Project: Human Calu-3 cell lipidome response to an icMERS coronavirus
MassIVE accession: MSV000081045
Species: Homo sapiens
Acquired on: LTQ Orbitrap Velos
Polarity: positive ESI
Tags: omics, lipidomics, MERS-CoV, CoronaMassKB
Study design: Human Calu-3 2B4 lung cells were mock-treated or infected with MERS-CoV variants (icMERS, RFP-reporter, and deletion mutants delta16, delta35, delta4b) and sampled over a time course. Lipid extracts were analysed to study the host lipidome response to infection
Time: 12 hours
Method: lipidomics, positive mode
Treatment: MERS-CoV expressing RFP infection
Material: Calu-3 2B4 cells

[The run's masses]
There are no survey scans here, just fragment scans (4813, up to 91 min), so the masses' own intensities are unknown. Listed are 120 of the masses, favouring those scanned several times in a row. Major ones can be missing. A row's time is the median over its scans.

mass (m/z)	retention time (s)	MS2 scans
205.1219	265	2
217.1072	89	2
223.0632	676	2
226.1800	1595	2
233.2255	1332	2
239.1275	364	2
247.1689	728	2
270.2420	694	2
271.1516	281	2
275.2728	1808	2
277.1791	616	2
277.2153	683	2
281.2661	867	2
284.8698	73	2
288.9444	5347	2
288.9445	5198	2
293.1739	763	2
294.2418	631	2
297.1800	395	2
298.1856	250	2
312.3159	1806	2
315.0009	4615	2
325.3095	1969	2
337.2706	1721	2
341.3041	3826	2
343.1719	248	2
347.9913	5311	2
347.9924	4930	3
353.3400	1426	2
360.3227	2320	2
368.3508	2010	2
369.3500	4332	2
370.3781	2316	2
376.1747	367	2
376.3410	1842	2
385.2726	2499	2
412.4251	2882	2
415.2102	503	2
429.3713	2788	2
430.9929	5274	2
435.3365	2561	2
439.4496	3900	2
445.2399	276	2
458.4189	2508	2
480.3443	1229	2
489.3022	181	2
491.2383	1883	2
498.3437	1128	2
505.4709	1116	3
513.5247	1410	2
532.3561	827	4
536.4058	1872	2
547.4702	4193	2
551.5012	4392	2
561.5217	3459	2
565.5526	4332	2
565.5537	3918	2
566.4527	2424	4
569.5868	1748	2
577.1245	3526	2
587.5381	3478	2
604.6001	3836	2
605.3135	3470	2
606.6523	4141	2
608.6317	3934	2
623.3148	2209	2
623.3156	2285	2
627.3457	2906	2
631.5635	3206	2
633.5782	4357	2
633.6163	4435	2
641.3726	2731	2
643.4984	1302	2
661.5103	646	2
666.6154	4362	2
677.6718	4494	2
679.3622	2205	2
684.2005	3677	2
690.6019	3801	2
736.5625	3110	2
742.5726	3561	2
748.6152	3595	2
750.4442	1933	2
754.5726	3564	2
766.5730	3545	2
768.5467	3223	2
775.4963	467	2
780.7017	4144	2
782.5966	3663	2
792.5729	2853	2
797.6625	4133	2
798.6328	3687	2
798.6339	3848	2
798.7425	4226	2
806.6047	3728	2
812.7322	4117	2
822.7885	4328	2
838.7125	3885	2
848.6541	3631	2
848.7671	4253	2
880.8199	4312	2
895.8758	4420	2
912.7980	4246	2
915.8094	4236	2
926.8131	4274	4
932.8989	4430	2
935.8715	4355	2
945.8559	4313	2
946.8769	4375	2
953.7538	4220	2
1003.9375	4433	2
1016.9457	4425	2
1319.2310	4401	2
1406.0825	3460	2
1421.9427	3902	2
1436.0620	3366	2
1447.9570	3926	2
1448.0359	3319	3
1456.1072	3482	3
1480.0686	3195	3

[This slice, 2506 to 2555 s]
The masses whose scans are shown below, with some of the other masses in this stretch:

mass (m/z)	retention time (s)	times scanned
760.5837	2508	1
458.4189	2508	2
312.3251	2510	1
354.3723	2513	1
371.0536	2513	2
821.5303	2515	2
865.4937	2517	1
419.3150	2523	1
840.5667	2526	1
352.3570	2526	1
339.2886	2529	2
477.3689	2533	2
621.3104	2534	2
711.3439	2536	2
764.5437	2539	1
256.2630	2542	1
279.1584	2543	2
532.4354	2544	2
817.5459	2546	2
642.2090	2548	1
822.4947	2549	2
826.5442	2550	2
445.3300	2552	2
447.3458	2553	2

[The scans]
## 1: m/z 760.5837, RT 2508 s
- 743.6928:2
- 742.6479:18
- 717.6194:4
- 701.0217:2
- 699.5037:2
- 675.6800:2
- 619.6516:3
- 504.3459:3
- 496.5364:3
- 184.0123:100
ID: Best ion formula, uncertain: C42H83NO8P+. This scan alone may not settle the call.

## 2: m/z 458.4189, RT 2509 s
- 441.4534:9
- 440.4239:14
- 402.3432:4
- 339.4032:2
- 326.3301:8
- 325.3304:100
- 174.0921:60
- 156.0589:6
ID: The ion is C27H56NO4+. This scan alone may not settle the call.

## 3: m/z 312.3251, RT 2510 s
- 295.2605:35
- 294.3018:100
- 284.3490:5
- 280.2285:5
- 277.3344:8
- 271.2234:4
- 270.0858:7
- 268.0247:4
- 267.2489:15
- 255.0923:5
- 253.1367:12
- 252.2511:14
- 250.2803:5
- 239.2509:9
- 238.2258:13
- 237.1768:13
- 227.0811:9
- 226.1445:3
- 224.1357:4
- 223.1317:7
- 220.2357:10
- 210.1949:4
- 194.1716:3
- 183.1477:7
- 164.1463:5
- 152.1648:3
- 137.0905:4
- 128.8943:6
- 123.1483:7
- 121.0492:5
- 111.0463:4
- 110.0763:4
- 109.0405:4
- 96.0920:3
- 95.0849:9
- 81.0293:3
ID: The ion is C20H42NO+. This scan alone may not settle the call. Some main peaks are unassigned, so the spectrum may be mixed.

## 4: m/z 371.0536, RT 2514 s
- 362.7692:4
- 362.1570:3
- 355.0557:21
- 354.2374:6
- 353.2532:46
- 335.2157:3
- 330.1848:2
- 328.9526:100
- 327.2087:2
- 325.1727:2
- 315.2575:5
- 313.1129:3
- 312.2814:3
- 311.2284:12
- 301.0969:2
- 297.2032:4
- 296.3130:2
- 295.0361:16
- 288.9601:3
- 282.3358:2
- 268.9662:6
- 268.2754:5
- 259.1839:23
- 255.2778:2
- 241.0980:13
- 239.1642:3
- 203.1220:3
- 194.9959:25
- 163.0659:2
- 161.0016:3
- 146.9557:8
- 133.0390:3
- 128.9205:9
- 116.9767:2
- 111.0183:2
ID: Likely metal adduct ion. This scan alone may not settle the call. (p = 0.76)

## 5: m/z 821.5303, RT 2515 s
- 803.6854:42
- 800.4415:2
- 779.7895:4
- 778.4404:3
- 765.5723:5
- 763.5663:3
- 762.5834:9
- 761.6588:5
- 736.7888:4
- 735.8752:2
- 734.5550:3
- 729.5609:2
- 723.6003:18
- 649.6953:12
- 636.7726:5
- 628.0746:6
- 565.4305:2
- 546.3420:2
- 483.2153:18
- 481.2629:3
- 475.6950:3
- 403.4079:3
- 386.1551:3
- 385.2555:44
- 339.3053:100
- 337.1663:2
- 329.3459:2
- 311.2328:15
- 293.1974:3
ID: Best ion formula, uncertain: C46H78O10P+. This scan alone may not settle the call.

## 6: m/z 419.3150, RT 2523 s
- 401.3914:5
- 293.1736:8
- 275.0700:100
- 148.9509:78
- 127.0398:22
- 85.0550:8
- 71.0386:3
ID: Best ion formula, uncertain: C26H43O4+. This scan alone may not settle the call. Some main peaks are unassigned, so the spectrum may be mixed.

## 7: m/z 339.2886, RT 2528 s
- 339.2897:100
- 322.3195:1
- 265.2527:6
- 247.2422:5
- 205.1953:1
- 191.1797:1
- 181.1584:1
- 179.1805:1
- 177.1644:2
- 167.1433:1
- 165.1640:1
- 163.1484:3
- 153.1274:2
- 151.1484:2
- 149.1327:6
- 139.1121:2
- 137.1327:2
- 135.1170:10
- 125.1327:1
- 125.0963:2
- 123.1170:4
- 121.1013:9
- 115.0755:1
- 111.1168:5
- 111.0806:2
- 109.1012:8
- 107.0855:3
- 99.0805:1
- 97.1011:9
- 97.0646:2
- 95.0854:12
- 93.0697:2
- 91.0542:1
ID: C21H39O3+; most likely C21H40O4 as [M+H-H2O]+. No structure assigned. (p = 0.84).
Peak formulas, by exact mass: m/z 339.2897 C21H39O3+ precursor; m/z 265.2527 C18H33O+ (loss of C3H6O2); m/z 247.2422 C18H31+ (loss of C3H8O3); m/z 205.1953 C15H25+ (loss of C6H14O3); m/z 191.1797 C14H23+ (loss of C7H16O3); m/z 181.1584 C12H21O+ (loss of C9H18O2); m/z 179.1805 C13H23+ (loss of C8H16O3); m/z 177.1644 C13H21+ (loss of C8H18O3); m/z 167.1433 C11H19O+ (loss of C10H20O2); m/z 165.1640 C12H21+ (loss of C9H18O3); m/z 163.1484 C12H19+ (loss of C9H20O3); m/z 153.1274 C10H17O+ (loss of C11H22O2); m/z 151.1484 C11H19+ (loss of C10H20O3); m/z 149.1327 C11H17+ (loss of C10H22O3); m/z 139.1121 C9H15O+; m/z 137.1327 C10H17+; m/z 135.1170 C10H15+; m/z 125.1327 C9H17+; m/z 125.0963 C8H13O+; m/z 123.1170 C9H15+; m/z 121.1013 C9H13+; m/z 115.0755 C6H11O2+; m/z 111.1168 C8H15+; m/z 111.0806 C7H11O+; m/z 109.1012 C8H13+; m/z 107.0855 C8H11+; m/z 99.0805 C6H11O+; m/z 97.1011 C7H13+; m/z 97.0646 C6H9O+; m/z 95.0854 C7H11+; m/z 93.0697 C7H9+; m/z 91.0542 C7H7+

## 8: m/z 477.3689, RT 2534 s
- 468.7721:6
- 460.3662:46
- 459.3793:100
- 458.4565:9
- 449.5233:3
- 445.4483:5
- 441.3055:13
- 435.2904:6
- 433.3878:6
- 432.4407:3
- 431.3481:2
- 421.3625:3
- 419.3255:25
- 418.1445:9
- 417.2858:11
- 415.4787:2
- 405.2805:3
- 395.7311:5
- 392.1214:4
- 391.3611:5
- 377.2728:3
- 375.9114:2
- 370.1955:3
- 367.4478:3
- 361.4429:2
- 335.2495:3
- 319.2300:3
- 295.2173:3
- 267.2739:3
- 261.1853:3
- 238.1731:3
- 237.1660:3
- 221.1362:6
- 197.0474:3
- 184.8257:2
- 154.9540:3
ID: Best ion formula, uncertain: C28H49N2O4+. This scan alone may not settle the call.

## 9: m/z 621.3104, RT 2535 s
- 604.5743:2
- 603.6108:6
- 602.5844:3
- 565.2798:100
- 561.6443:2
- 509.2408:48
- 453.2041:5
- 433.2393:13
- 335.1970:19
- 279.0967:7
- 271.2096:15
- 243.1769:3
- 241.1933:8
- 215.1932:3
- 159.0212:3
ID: The ion is C33H51O7P2+. This scan alone may not settle the call.

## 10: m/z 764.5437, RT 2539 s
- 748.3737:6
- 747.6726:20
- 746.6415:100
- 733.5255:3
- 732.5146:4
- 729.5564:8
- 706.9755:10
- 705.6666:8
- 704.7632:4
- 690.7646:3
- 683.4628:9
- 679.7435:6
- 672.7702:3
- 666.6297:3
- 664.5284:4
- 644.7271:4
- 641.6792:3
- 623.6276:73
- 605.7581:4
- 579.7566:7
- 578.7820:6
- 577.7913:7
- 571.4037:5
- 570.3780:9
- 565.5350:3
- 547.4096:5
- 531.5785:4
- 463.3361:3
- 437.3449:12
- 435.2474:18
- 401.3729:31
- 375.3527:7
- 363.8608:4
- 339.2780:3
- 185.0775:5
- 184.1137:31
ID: Best ion formula, uncertain: C40H79NO10P+. This scan alone may not settle the call. Some main peaks are unassigned, so the spectrum may be mixed.

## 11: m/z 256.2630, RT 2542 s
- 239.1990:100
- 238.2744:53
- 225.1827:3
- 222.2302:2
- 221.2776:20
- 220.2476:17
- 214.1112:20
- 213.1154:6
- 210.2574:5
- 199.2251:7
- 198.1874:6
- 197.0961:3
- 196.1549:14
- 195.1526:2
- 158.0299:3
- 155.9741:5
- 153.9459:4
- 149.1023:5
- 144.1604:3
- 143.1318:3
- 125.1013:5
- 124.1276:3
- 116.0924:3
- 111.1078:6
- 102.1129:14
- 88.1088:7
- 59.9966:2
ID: Best ion formula, uncertain: C16H34NO+. Some main peaks are unassigned, so the spectrum may be mixed.

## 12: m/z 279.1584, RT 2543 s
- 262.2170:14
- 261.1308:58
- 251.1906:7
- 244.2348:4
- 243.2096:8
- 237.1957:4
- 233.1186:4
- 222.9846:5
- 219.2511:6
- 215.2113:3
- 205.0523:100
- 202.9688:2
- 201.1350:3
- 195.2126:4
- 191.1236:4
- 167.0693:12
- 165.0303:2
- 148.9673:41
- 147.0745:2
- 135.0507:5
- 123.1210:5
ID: The ion is C16H23O4+. This scan alone may not settle the call. Some main peaks are unassigned, so the spectrum may be mixed.

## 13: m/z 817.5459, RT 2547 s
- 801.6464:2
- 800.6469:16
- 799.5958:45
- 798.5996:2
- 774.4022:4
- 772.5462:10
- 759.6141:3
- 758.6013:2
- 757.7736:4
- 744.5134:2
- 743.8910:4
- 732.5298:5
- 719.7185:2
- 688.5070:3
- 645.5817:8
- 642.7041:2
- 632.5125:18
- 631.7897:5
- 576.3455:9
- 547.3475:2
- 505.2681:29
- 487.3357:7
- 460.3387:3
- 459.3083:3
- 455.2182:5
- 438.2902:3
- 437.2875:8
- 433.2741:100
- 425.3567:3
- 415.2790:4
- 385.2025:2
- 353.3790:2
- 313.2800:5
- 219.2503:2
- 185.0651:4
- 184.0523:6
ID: C48H73N4O7+; most likely C48H69N3O7 as [M+NH4]+. No structure assigned. Another ion of the same compound would help confirm this. (p = 0.78).
Peak formulas, by exact mass: m/z 732.5298 C45H70N3O5+ (loss of C3H3NO2); m/z 576.3455 C34H46N3O5+; m/z 487.3357 C25H47N2O7+; m/z 455.2182 C25H31N2O6+; m/z 433.2741 C29H37O3+; m/z 415.2790 C21H39N2O6+; m/z 185.0651 C5H13O7+

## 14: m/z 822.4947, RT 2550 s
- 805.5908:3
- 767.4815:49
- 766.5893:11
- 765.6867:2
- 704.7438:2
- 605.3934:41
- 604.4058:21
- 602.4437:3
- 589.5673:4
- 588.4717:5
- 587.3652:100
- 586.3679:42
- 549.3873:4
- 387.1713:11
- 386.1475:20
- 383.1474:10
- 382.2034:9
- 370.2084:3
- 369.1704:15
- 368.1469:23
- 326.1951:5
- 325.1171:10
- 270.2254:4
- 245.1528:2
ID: Best ion formula, uncertain: C44H72NO13+. This scan alone may not settle the call. (p = 0.72).
Peak formulas, by exact mass: m/z 767.4815 C41H69NO12+•; m/z 605.3934 C34H55NO8+•; m/z 604.4058 C31H58NO10+; m/z 587.3652 C27H55O13+; m/z 383.1474 C22H23O6+; m/z 382.2034 C23H28NO4+; m/z 369.1704 C22H25O5+; m/z 368.1469 C18H24O8+•; m/z 326.1951 C17H28NO5+

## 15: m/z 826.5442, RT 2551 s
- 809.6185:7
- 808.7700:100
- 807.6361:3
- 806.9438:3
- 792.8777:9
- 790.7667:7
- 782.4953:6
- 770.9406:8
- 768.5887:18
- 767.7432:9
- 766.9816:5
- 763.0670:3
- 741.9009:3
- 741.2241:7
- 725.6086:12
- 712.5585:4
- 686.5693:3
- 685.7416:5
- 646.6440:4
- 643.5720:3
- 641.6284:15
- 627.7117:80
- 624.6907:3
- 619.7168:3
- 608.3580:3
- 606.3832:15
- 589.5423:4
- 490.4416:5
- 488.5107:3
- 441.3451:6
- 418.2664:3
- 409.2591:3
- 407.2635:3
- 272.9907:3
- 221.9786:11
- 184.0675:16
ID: Best ion formula, uncertain: C41H81NO13P+. Another ion of the same compound would help confirm this. Some main peaks are unassigned, so the spectrum may be mixed.

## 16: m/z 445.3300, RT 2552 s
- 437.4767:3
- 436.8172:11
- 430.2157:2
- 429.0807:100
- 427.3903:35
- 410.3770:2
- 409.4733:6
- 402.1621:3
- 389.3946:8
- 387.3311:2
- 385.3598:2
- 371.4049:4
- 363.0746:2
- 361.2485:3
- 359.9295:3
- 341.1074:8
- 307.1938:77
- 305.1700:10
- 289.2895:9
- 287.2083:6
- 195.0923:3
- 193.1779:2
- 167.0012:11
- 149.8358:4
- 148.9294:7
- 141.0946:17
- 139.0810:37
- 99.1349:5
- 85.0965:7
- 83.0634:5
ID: Best ion formula, uncertain: C28H45O4+. This scan alone may not settle the call. Some main peaks are unassigned, so the spectrum may be mixed.

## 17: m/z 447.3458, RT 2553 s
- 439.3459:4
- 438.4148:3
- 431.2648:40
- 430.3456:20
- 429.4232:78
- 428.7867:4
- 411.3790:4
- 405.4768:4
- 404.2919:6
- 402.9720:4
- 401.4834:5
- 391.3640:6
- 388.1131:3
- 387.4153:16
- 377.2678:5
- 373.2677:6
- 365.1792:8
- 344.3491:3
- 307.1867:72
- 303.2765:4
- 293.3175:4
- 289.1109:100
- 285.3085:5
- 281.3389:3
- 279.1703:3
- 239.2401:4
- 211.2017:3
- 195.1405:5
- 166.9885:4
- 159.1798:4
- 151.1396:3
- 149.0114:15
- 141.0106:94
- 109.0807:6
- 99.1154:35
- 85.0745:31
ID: Best ion formula, uncertain: C28H47O4+. Some main peaks are unassigned, so the spectrum may be mixed.

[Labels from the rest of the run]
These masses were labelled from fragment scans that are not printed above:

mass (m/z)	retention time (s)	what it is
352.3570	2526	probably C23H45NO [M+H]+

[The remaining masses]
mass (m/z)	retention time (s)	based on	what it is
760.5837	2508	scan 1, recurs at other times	tentatively C42H83NO8P+ (perhaps background, or a peak's tail)
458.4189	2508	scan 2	probably C27H56NO4+
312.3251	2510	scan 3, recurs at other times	probably C20H42NO+ (the spectrum may be mixed) (perhaps background, or a peak's tail)
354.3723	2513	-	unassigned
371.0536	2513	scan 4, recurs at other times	probably a metal adduct ion (perhaps background, or a peak's tail)
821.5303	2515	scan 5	tentatively C46H78O10P+
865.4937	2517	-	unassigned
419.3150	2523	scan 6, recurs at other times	tentatively C26H43O4+ (the spectrum may be mixed) (perhaps background, or a peak's tail)
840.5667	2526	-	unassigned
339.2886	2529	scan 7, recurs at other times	probably C21H40O4 [M+H-H2O]+ (perhaps background, or a peak's tail)
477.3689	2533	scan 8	tentatively C28H49N2O4+
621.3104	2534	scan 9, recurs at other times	probably C33H51O7P2+ (perhaps background, or a peak's tail)
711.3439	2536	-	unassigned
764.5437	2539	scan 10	tentatively C40H79NO10P+ (the spectrum may be mixed)
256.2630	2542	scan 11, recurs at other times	tentatively C16H34NO+ (the spectrum may be mixed) (perhaps background, or a peak's tail)
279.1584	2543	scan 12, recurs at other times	probably C16H23O4+ (the spectrum may be mixed) (perhaps background, or a peak's tail)
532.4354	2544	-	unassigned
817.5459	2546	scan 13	probably C48H69N3O7 [M+NH4]+
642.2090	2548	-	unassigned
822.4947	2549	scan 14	tentatively C44H72NO13+
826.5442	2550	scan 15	tentatively C41H81NO13P+ (the spectrum may be mixed)
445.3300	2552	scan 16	tentatively C28H45O4+ (the spectrum may be mixed)
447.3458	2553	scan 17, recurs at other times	tentatively C28H47O4+ (the spectrum may be mixed) (perhaps background, or a peak's tail)